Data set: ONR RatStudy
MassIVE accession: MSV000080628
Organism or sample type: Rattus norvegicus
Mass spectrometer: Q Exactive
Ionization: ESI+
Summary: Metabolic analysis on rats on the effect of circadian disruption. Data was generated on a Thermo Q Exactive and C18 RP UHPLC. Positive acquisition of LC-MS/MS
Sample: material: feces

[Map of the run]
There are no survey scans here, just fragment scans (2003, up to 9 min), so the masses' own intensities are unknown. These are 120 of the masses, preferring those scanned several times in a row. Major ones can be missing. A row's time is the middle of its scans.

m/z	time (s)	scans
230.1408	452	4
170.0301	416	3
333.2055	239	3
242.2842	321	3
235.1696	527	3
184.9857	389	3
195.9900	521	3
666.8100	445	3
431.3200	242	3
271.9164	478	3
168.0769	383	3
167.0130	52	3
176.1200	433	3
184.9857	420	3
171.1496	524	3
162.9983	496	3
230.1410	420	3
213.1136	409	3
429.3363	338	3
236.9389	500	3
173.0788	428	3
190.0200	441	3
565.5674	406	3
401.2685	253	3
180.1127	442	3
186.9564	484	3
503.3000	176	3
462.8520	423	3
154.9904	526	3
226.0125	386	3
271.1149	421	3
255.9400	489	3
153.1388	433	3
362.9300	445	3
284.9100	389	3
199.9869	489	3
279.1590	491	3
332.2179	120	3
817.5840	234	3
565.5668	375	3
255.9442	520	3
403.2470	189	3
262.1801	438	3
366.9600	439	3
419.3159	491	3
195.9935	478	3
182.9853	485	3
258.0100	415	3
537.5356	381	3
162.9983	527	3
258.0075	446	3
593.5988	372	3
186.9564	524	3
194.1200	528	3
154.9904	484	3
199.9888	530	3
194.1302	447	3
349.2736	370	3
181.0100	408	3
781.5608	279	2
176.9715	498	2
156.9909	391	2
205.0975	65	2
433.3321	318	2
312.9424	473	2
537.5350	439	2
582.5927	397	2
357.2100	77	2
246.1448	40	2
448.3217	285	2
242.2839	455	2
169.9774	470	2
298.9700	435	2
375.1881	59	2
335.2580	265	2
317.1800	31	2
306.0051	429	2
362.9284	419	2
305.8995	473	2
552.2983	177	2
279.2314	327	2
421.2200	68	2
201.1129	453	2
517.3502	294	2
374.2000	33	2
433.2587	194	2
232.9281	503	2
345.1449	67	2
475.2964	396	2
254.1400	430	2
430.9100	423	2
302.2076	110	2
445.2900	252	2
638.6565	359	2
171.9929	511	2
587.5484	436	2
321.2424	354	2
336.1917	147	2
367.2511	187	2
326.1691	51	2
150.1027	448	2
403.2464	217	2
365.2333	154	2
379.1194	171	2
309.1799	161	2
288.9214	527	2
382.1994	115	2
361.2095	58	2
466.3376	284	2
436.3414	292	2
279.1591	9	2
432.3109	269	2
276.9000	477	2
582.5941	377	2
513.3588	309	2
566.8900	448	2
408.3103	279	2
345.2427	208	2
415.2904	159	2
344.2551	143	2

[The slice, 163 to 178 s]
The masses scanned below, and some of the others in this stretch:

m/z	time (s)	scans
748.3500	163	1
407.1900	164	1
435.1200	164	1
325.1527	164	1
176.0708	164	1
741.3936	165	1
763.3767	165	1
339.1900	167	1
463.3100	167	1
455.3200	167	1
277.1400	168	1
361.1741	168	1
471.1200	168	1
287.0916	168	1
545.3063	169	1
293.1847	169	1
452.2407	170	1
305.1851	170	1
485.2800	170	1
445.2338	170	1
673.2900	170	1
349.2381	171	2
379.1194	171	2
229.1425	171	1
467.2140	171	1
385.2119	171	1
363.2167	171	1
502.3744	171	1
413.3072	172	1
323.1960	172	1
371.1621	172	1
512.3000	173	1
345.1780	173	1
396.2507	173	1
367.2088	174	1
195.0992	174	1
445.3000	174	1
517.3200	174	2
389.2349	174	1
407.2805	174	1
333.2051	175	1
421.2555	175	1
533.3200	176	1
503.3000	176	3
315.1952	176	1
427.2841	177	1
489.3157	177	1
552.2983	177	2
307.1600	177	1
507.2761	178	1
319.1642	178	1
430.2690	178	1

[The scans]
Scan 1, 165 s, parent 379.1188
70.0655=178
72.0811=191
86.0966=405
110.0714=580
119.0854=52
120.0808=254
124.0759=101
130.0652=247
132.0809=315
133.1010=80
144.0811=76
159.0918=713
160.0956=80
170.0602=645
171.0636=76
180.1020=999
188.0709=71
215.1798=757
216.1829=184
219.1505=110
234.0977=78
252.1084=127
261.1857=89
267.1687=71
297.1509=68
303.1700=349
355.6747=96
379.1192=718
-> Fragments with one fitting formula: 159.0918 C10H11N2+, 144.0811 C10H10N+, 133.1010 C10H13+, 132.0809 C9H10N+, 130.0652 C9H8N+, 120.0808 C8H10N+, 119.0854 C9H11+, 86.0966 C5H12N+, 72.0811 C4H10N+, 70.0655 C4H8N+. Commonly read as 159.0918 (tryptophan immonium), 130.0652 (indole methylene), 120.0808 (phenylalanine immonium), though other structures fit. Formula: undetermined. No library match.

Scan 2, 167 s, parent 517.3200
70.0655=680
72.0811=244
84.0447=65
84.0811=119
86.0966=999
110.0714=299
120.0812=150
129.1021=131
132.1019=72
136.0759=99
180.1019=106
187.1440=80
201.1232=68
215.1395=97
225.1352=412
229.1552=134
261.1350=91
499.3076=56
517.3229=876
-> Fragments with one fitting formula: 120.0812 C8H10N+, 86.0966 C5H12N+, 84.0811 C5H10N+, 84.0447 C4H6NO+, 72.0811 C4H10N+, 70.0655 C4H8N+. Commonly read as 86.0966 (leucine or isoleucine immonium), 70.0655 (proline immonium), though other structures fit. Formula: undetermined. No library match.

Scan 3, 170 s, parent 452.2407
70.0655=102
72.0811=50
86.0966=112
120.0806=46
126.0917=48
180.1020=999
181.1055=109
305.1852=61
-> Fragments with one fitting formula: 86.0966 C5H12N+, 72.0811 C4H10N+, 70.0655 C4H8N+. Formula: undetermined. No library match.

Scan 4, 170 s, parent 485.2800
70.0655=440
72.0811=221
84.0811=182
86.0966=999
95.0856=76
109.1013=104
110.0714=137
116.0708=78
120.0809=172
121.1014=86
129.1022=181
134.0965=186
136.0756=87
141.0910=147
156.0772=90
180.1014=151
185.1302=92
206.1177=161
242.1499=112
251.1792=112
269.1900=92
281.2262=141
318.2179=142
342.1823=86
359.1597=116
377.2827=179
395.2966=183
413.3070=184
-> Fragments with one fitting formula: 134.0965 C9H12N+, 121.1014 C9H13+, 120.0809 C8H10N+, 116.0708 C5H10NO2+, 109.1013 C8H13+, 95.0856 C7H11+, 86.0966 C5H12N+, 84.0811 C5H10N+, 72.0811 C4H10N+, 70.0655 C4H8N+. Commonly read as 120.0809 (phenylalanine immonium), 86.0966 (leucine or isoleucine immonium), 84.0811 (lysine or pipecolate immonium), though other structures fit. Formula: undetermined. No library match.

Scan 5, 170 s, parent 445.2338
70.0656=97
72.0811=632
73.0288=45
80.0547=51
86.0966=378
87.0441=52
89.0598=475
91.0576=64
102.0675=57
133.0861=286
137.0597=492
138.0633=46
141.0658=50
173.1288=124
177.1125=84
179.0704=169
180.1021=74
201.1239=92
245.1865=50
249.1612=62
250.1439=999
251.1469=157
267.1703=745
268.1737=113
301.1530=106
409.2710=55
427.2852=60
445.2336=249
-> Tentatively JBIR-94, COc1cc(CCC(=O)NCCCCNC(=O)CCc2ccc(O)c(OC)c2)ccc1O (C24H32N2O6, [M+H]+). (p = 0.58). Class: Phenols.
Peak formulas, by exact mass:
- 445.2336 C24H33N2O6+ precursor
- 267.1703 C14H23N2O3+
- 250.1439 C14H20NO3+
- 249.1612 C14H21N2O2+
- 245.1865 C12H25N2O3+
- 201.1239 C9H17N2O3+
- 180.1021 C10H14NO2+
- 179.0704 C10H11O3+
- 173.1288 C8H17N2O2+
- 141.0658 C6H9N2O2+
- 137.0597 C8H9O2+
- 87.0441 C4H7O2+
- 86.0966 C5H12N+
- 73.0288 C3H5O2+
- 72.0811 C4H10N+
- 70.0656 C4H8N+
Chance of each structure for C24H32N2O6 [M+H]+:
- JBIR-94, COc1cc(CCC(=O)NCCCCNC(=O)CCc2ccc(O)c(OC)c2)ccc1O, p=0.58
- COc1ccc(CCC(=O)NCCCCNC(=O)CCc2ccc(OC)c(O)c2)cc1O (in silico), p=0.03
- not listed, p=0.39

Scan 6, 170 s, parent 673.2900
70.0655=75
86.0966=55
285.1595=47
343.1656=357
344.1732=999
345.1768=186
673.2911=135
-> Fragments with one fitting formula: 86.0966 C5H12N+, 70.0655 C4H8N+. Formula: undetermined. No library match.

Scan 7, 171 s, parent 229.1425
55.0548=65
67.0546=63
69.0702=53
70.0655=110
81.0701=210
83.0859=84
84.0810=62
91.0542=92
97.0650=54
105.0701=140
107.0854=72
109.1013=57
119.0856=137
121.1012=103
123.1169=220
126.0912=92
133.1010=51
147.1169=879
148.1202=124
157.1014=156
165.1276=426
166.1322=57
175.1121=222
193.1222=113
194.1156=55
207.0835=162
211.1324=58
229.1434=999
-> Precursor loses 2 H2O to 193.1222, 3 H2O to 175.1121, CH2O2 + H2O to 165.1276. Fragments with one fitting formula: 123.1169 C9H15+, 121.1012 C9H13+, 109.1013 C8H13+, 107.0854 C8H11+, 84.0810 C5H10N+, 83.0859 C6H11+, 81.0701 C6H9+, 70.0655 C4H8N+, 69.0702 C5H9+, 67.0546 C5H7+, 55.0548 C4H7+. Formula: undetermined. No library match.

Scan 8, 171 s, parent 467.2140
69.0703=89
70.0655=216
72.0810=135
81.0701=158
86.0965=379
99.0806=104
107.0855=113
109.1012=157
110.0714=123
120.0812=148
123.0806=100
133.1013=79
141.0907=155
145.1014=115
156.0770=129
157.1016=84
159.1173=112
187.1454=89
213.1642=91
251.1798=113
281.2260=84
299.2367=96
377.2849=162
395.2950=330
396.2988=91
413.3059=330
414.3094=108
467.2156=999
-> Comes out with scan 5, and together they fit one molecule, C24H32N2O6, as [M+H]+ there and [M+Na]+ here. Tentatively JBIR-94, COc1cc(CCC(=O)NCCCCNC(=O)CCc2ccc(O)c(OC)c2)ccc1O (C24H32N2O6, [M+Na]+). (p = 0.56). Class: Phenols. Another ion of the same compound would help confirm this.
Peak formulas, by exact mass:
- 467.2156 C24H32N2NaO6+ precursor
- 251.1798 C19H23+
- 213.1642 C16H21+
- 159.1173 C12H15+
- 157.1016 C12H13+
- 145.1014 C11H13+
- 141.0907 C8H13O2+
- 133.1013 C10H13+
- 123.0806 C8H11O+
- 120.0812 C8H10N+
- 109.1012 C8H13+
- 107.0855 C8H11+
- 99.0806 C6H11O+
- 86.0965 C5H12N+
- 81.0701 C6H9+
- 72.0810 C4H10N+
- 70.0655 C4H8N+
- 69.0703 C5H9+

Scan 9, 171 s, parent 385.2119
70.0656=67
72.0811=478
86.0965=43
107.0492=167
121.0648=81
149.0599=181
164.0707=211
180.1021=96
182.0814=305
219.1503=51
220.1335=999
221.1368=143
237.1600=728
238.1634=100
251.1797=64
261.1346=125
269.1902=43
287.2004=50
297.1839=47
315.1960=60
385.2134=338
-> Tentative composition C22H29N2O4+. (p = 0.65).
Peak formulas, by exact mass:
- 385.2134 C22H29N2O4+ precursor
- 315.1960 C20H27O3+
- 297.1839 C20H25O2+
- 287.2004 C19H27O2+
- 269.1902 C19H25O+
- 261.1346 C15H19NO3+•
- 251.1797 C19H23+
- 237.1600 C13H21N2O2+
- 220.1335 C13H18NO2+
- 219.1503 C13H19N2O+
- 182.0814 C9H12NO3+
- 180.1021 C10H14NO2+
- 164.0707 C9H10NO2+
- 149.0599 C9H9O2+
- 121.0648 C8H9O+
- 107.0492 C7H7O+
- 86.0965 C5H12N+
- 72.0811 C4H10N+
- 70.0656 C4H8N+

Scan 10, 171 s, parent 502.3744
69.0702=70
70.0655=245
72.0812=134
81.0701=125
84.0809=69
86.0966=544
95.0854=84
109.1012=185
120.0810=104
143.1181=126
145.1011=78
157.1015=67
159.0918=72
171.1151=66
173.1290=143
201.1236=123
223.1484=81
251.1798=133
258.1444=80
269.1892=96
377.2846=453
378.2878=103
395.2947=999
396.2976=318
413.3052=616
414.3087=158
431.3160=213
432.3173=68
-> The ion is C27H52NO7+.

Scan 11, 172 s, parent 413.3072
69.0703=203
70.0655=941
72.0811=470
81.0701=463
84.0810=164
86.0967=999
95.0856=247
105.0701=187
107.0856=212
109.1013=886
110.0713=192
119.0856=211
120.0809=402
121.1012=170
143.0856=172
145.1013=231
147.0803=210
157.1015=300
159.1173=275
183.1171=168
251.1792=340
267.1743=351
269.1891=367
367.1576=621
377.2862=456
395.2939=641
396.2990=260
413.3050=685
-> Precursor loses 2 H2O to 377.2862. Fragments with one fitting formula: 159.1173 C12H15+, 157.1015 C12H13+, 145.1013 C11H13+, 143.0856 C11H11+, 121.1012 C9H13+, 120.0809 C8H10N+, 119.0856 C9H11+, 109.1013 C8H13+, 107.0856 C8H11+, 105.0701 C8H9+, 95.0856 C7H11+, 86.0967 C5H12N+, 84.0810 C5H10N+, 81.0701 C6H9+, 72.0811 C4H10N+, 70.0655 C4H8N+, 69.0703 C5H9+. Commonly read as 120.0809 (phenylalanine immonium), 86.0967 (leucine or isoleucine immonium), 84.0810 (lysine or pipecolate immonium), though other structures fit. Formula: undetermined. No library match.

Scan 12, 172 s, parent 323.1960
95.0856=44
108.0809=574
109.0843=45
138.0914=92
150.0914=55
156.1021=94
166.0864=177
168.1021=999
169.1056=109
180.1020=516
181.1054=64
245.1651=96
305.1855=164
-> Tentative composition C17H27N2O4+. (p = 0.64).
Peak formulas, by exact mass:
- 305.1855 C17H25N2O3+
- 245.1651 C15H21N2O+
- 180.1020 C10H14NO2+
- 168.1021 C9H14NO2+
- 166.0864 C9H12NO2+
- 156.1021 C8H14NO2+
- 150.0914 C9H12NO+
- 138.0914 C8H12NO+
- 108.0809 C7H10N+
- 95.0856 C7H11+

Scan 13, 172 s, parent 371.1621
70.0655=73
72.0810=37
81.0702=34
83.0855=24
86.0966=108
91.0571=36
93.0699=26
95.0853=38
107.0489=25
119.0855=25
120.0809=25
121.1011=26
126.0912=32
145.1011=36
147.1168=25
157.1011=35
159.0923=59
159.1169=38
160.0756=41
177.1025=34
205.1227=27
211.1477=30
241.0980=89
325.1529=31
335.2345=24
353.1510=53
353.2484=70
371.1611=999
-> Precursor loses H2O to 353.1510. Fragments with one fitting formula: 159.1169 C12H15+, 157.1011 C12H13+, 147.1168 C11H15+, 145.1011 C11H13+, 121.1011 C9H13+, 120.0809 C8H10N+, 119.0855 C9H11+, 95.0853 C7H11+, 93.0699 C7H9+, 86.0966 C5H12N+, 83.0855 C6H11+, 81.0702 C6H9+, 72.0810 C4H10N+, 70.0655 C4H8N+. Commonly read as 120.0809 (phenylalanine immonium), 86.0966 (leucine or isoleucine immonium), 70.0655 (proline immonium), though other structures fit. Ranked ion formulas (unconfirmed): C20H23N2O5+, score 0.41; C17H27N2O5S+, score 0.09. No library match.

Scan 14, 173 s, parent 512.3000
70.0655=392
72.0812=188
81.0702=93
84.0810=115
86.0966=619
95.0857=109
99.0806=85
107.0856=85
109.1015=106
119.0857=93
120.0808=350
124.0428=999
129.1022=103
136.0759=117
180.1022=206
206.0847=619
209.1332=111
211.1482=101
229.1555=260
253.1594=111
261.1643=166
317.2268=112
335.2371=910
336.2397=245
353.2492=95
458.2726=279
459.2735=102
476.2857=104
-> Tentative composition C27H46NO6S+. (p = 0.71). Class: Steroids and steroid derivatives.
Peak formulas, by exact mass:
- 476.2857 C27H42NO4S+
- 458.2726 C27H40NO3S+
- 335.2371 C24H31O+
- 317.2268 C24H29+
- 261.1643 C20H21+
- 253.1594 C18H21O+
- 211.1482 C16H19+
- 209.1332 C16H17+
- 206.0847 C8H16NO3S+
- 180.1022 C10H14NO2+
- 136.0759 C8H10NO+
- 124.0428 C3H10NO2S+
- 120.0808 C8H10N+
- 119.0857 C9H11+
- 109.1015 C8H13+
- 107.0856 C8H11+
- 99.0806 C6H11O+
- 95.0857 C7H11+
- 86.0966 C5H12N+
- 84.0810 C5H10N+
- 81.0702 C6H9+
- 72.0812 C4H10N+
- 70.0655 C4H8N+
Chance of each structure for C27H45NO6S [M+H]+:
- CC(CCC(=O)NCCS(C)(=O)=O)C1CCC2C3C(=O)CC4CC(O)CCC4(C)C3CC(O)C12C (in silico), p=0.21
- not listed, p=0.79

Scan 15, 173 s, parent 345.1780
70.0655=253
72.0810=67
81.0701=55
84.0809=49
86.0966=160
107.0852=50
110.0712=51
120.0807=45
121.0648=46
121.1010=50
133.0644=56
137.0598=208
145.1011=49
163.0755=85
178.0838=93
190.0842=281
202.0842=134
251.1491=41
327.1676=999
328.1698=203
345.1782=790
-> Precursor loses H2O to 327.1676. Fragments with one fitting formula: 121.1010 C9H13+, 86.0966 C5H12N+, 81.0701 C6H9+, 72.0810 C4H10N+, 70.0655 C4H8N+. Commonly read as 86.0966 (leucine or isoleucine immonium), 70.0655 (proline immonium), though other structures fit. Ranked ion formulas (unconfirmed): C14H25N4O6+, score 0.17; C17H26N2NaO4+, score 0.08. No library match.

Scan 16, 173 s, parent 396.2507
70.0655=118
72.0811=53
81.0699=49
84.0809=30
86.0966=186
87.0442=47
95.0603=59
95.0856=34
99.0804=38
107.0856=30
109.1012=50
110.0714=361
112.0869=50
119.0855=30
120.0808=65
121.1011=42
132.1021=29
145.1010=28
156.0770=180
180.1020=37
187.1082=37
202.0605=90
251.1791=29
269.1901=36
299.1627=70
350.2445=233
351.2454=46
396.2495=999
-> Likely formula C20H33N3O5 ([M+H]+, ion C20H34N3O5+). (p = 0.91). Class: Carboxylic acids and derivatives.
Peak formulas, by exact mass:
- 396.2495 C20H34N3O5+ precursor
- 350.2445 C19H32N3O3+
- 269.1901 C19H25O+
- 251.1791 C19H23+
- 202.0605 C10H8N3O2+
- 187.1082 C8H15N2O3+
- 180.1020 C10H14NO2+
- 156.0770 C6H10N3O2+
- 145.1010 C11H13+
- 132.1021 C6H14NO2+
- 121.1011 C9H13+
- 120.0808 C8H10N+
- 119.0855 C9H11+
- 112.0869 C5H10N3+
- 110.0714 C5H8N3+
- 109.1012 C8H13+
- 107.0856 C8H11+
- 99.0804 C6H11O+
- 95.0856 C7H11+
- 95.0603 C5H7N2+
- 87.0442 C4H7O2+
- 86.0966 C5H12N+
- 84.0809 C5H10N+
- 81.0699 C6H9+
- 72.0811 C4H10N+
- 70.0655 C4H8N+
Chance of each structure for C20H33N3O5 [M+H]+:
- O=C(O)CCCCCCCCCCCCC(=O)NC(Cc1cnc[nH]1)C(=O)O (in silico), p=0.15
- CCCCCCCCCCOC(=O)CCC(=O)NC(Cc1cnc[nH]1)C(=O)O (in silico), p=0.03
- not listed, p=0.82

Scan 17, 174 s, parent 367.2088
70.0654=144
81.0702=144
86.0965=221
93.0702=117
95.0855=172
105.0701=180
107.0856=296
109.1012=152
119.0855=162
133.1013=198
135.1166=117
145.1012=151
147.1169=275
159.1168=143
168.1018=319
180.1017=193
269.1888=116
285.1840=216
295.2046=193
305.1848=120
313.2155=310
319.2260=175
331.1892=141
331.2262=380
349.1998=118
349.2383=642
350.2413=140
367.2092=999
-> Precursor loses H2O to 349.1998, 2 H2O to 331.1892. Fragments with one fitting formula: 159.1168 C12H15+, 147.1169 C11H15+, 145.1012 C11H13+, 135.1166 C10H15+, 133.1013 C10H13+, 119.0855 C9H11+, 109.1012 C8H13+, 107.0856 C8H11+, 105.0701 C8H9+, 95.0855 C7H11+, 93.0702 C7H9+, 86.0965 C5H12N+, 81.0702 C6H9+, 70.0654 C4H8N+. Commonly read as 86.0965 (leucine or isoleucine immonium), 70.0654 (proline immonium), though other structures fit. Formula: undetermined. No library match.

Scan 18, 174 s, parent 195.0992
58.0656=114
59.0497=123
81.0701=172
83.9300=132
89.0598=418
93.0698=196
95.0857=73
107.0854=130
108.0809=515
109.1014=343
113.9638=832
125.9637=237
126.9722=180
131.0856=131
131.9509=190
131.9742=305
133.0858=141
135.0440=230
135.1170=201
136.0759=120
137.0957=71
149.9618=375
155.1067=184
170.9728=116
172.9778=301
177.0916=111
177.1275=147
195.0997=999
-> Fragments with one fitting formula: 109.1014 C8H13+, 95.0857 C7H11+, 89.0598 C4H9O2+, 81.0701 C6H9+, 59.0497 C3H7O+, 58.0656 C3H8N+. Commonly read as 89.0598 (polyethylene glycol unit), though other structures fit. Formula: undetermined. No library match.

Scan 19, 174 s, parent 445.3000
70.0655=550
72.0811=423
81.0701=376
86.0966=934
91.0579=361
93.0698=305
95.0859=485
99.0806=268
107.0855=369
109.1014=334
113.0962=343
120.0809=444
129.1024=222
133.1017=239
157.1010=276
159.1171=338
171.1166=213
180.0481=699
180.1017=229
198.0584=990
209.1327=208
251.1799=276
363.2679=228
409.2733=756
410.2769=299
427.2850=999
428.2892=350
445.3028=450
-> Likely formula C21H40N4O6 ([M+H]+, ion C21H41N4O6+). A better scan would help confirm this. (p = 0.76).
Peak formulas, by exact mass:
- 445.3028 C21H41N4O6+ precursor
- 251.1799 C19H23+
- 209.1327 C16H17+
- 180.1017 C10H14NO2+
- 171.1166 C13H15+
- 159.1171 C12H15+
- 157.1010 C12H13+
- 133.1017 C10H13+
- 129.1024 C6H13N2O+
- 120.0809 C8H10N+
- 113.0962 C7H13O+
- 109.1014 C8H13+
- 107.0855 C8H11+
- 99.0806 C6H11O+
- 95.0859 C7H11+
- 93.0698 C7H9+
- 86.0966 C5H12N+
- 81.0701 C6H9+
- 72.0811 C4H10N+
- 70.0655 C4H8N+

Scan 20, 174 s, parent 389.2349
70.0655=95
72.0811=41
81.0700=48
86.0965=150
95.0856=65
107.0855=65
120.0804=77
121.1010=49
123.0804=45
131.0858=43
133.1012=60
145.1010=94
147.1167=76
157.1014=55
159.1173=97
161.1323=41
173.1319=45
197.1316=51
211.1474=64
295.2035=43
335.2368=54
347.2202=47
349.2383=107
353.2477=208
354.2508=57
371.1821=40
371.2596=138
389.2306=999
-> Fragments with one fitting formula: 161.1323 C12H17+, 159.1173 C12H15+, 157.1014 C12H13+, 147.1167 C11H15+, 145.1010 C11H13+, 133.1012 C10H13+, 131.0858 C10H11+, 121.1010 C9H13+, 120.0804 C8H10N+, 107.0855 C8H11+, 95.0856 C7H11+, 86.0965 C5H12N+, 81.0700 C6H9+, 72.0811 C4H10N+, 70.0655 C4H8N+. Commonly read as 120.0804 (phenylalanine immonium), 86.0965 (leucine or isoleucine immonium), 70.0655 (proline immonium), though other structures fit. Formula: undetermined. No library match.

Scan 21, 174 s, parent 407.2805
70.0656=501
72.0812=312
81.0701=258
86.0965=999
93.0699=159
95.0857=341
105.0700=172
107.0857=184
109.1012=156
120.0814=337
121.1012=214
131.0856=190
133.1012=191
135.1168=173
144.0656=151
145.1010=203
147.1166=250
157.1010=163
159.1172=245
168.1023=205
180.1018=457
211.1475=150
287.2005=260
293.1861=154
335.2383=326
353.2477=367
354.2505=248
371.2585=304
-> Precursor loses 2 H2O to 371.2585, 3 H2O to 353.2477. Fragments with one fitting formula: 159.1172 C12H15+, 157.1010 C12H13+, 147.1166 C11H15+, 145.1010 C11H13+, 144.0656 C6H10NO3+, 135.1168 C10H15+, 133.1012 C10H13+, 131.0856 C10H11+, 121.1012 C9H13+, 120.0814 C8H10N+, 109.1012 C8H13+, 107.0857 C8H11+, 105.0700 C8H9+, 95.0857 C7H11+, 93.0699 C7H9+, 86.0965 C5H12N+, 81.0701 C6H9+, 72.0812 C4H10N+, 70.0656 C4H8N+. Commonly read as 120.0814 (phenylalanine immonium), 86.0965 (leucine or isoleucine immonium), 70.0656 (proline immonium), though other structures fit. Formula: undetermined. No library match.

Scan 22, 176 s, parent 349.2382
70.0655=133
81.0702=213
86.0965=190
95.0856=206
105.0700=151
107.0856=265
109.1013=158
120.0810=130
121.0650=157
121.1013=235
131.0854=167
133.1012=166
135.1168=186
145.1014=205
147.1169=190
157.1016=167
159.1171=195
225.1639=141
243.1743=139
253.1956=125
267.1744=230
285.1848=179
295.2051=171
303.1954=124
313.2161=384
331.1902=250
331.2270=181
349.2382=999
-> Precursor loses H2O to 331.2270, 2 H2O to 313.2161, C2H6O to 303.1954. Fragments with one fitting formula: 159.1171 C12H15+, 157.1016 C12H13+, 147.1169 C11H15+, 145.1014 C11H13+, 135.1168 C10H15+, 133.1012 C10H13+, 131.0854 C10H11+, 121.1013 C9H13+, 120.0810 C8H10N+, 109.1013 C8H13+, 107.0856 C8H11+, 105.0700 C8H9+, 95.0856 C7H11+, 86.0965 C5H12N+, 81.0702 C6H9+, 70.0655 C4H8N+. Commonly read as 120.0810 (phenylalanine immonium), 86.0965 (leucine or isoleucine immonium), 70.0655 (proline immonium), though other structures fit. Formula: undetermined. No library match.

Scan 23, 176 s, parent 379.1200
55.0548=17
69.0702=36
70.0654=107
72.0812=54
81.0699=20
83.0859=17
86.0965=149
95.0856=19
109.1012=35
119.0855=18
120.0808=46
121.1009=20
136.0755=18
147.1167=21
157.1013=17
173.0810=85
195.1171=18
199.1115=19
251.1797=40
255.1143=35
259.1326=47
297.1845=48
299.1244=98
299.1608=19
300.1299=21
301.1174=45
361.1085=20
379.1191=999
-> Precursor loses H2O to 361.1085. Fragments with one fitting formula: 157.1013 C12H13+, 147.1167 C11H15+, 121.1009 C9H13+, 120.0808 C8H10N+, 119.0855 C9H11+, 109.1012 C8H13+, 95.0856 C7H11+, 86.0965 C5H12N+, 83.0859 C6H11+, 81.0699 C6H9+, 72.0812 C4H10N+, 70.0654 C4H8N+, 69.0702 C5H9+, 55.0548 C4H7+. Commonly read as 120.0808 (phenylalanine immonium), 86.0965 (leucine or isoleucine immonium), 70.0654 (proline immonium), though other structures fit. Formula: undetermined. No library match.

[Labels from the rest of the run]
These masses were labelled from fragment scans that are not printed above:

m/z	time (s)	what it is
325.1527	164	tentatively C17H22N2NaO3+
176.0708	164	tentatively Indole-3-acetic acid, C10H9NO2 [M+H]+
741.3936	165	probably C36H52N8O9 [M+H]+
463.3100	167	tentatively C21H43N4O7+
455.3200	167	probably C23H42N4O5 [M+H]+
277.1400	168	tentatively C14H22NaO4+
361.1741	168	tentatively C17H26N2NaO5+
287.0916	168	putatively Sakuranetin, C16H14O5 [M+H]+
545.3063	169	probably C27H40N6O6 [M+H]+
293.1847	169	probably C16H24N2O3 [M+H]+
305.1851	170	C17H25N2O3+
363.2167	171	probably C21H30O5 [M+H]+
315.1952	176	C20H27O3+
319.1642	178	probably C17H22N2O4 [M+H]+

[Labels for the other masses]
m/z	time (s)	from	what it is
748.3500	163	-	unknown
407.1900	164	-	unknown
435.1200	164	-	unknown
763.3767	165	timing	probably [M+Na]+ of the molecule that gives 741.3936 (C36H52N8O9)
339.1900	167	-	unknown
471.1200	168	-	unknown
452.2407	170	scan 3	unknown
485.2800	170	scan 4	unknown
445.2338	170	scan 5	tentatively JBIR-94, C24H32N2O6 [M+H]+
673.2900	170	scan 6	unknown
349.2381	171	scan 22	unknown
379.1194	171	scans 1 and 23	unknown
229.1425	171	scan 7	unknown
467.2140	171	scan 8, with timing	probably [M+Na]+ of the molecule that gives 445.2338 (tentatively JBIR-94)
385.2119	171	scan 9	tentatively C22H29N2O4+
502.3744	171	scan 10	probably C27H52NO7+
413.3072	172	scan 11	unknown
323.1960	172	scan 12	tentatively C17H27N2O4+
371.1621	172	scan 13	unknown
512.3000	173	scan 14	tentatively C27H46NO6S+
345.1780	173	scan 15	unknown
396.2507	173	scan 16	probably C20H33N3O5 [M+H]+
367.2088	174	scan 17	unknown
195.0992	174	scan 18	unknown
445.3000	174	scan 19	probably C21H40N4O6 [M+H]+
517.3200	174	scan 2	unknown
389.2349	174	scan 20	unknown
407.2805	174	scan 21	unknown
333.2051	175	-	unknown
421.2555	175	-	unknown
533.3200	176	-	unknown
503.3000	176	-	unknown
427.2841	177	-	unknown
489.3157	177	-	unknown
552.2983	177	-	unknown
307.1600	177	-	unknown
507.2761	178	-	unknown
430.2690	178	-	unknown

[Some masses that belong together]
- At 165 s, 2 masses probably come from one molecule, C36H52N8O9: 741.3936 [M+H]+ and 763.3767 [M+Na]+.
- At 170 s, 2 masses probably come from one molecule, tentatively JBIR-94 (C24H32N2O6): 445.2338 [M+H]+ and 467.2140 [M+Na]+.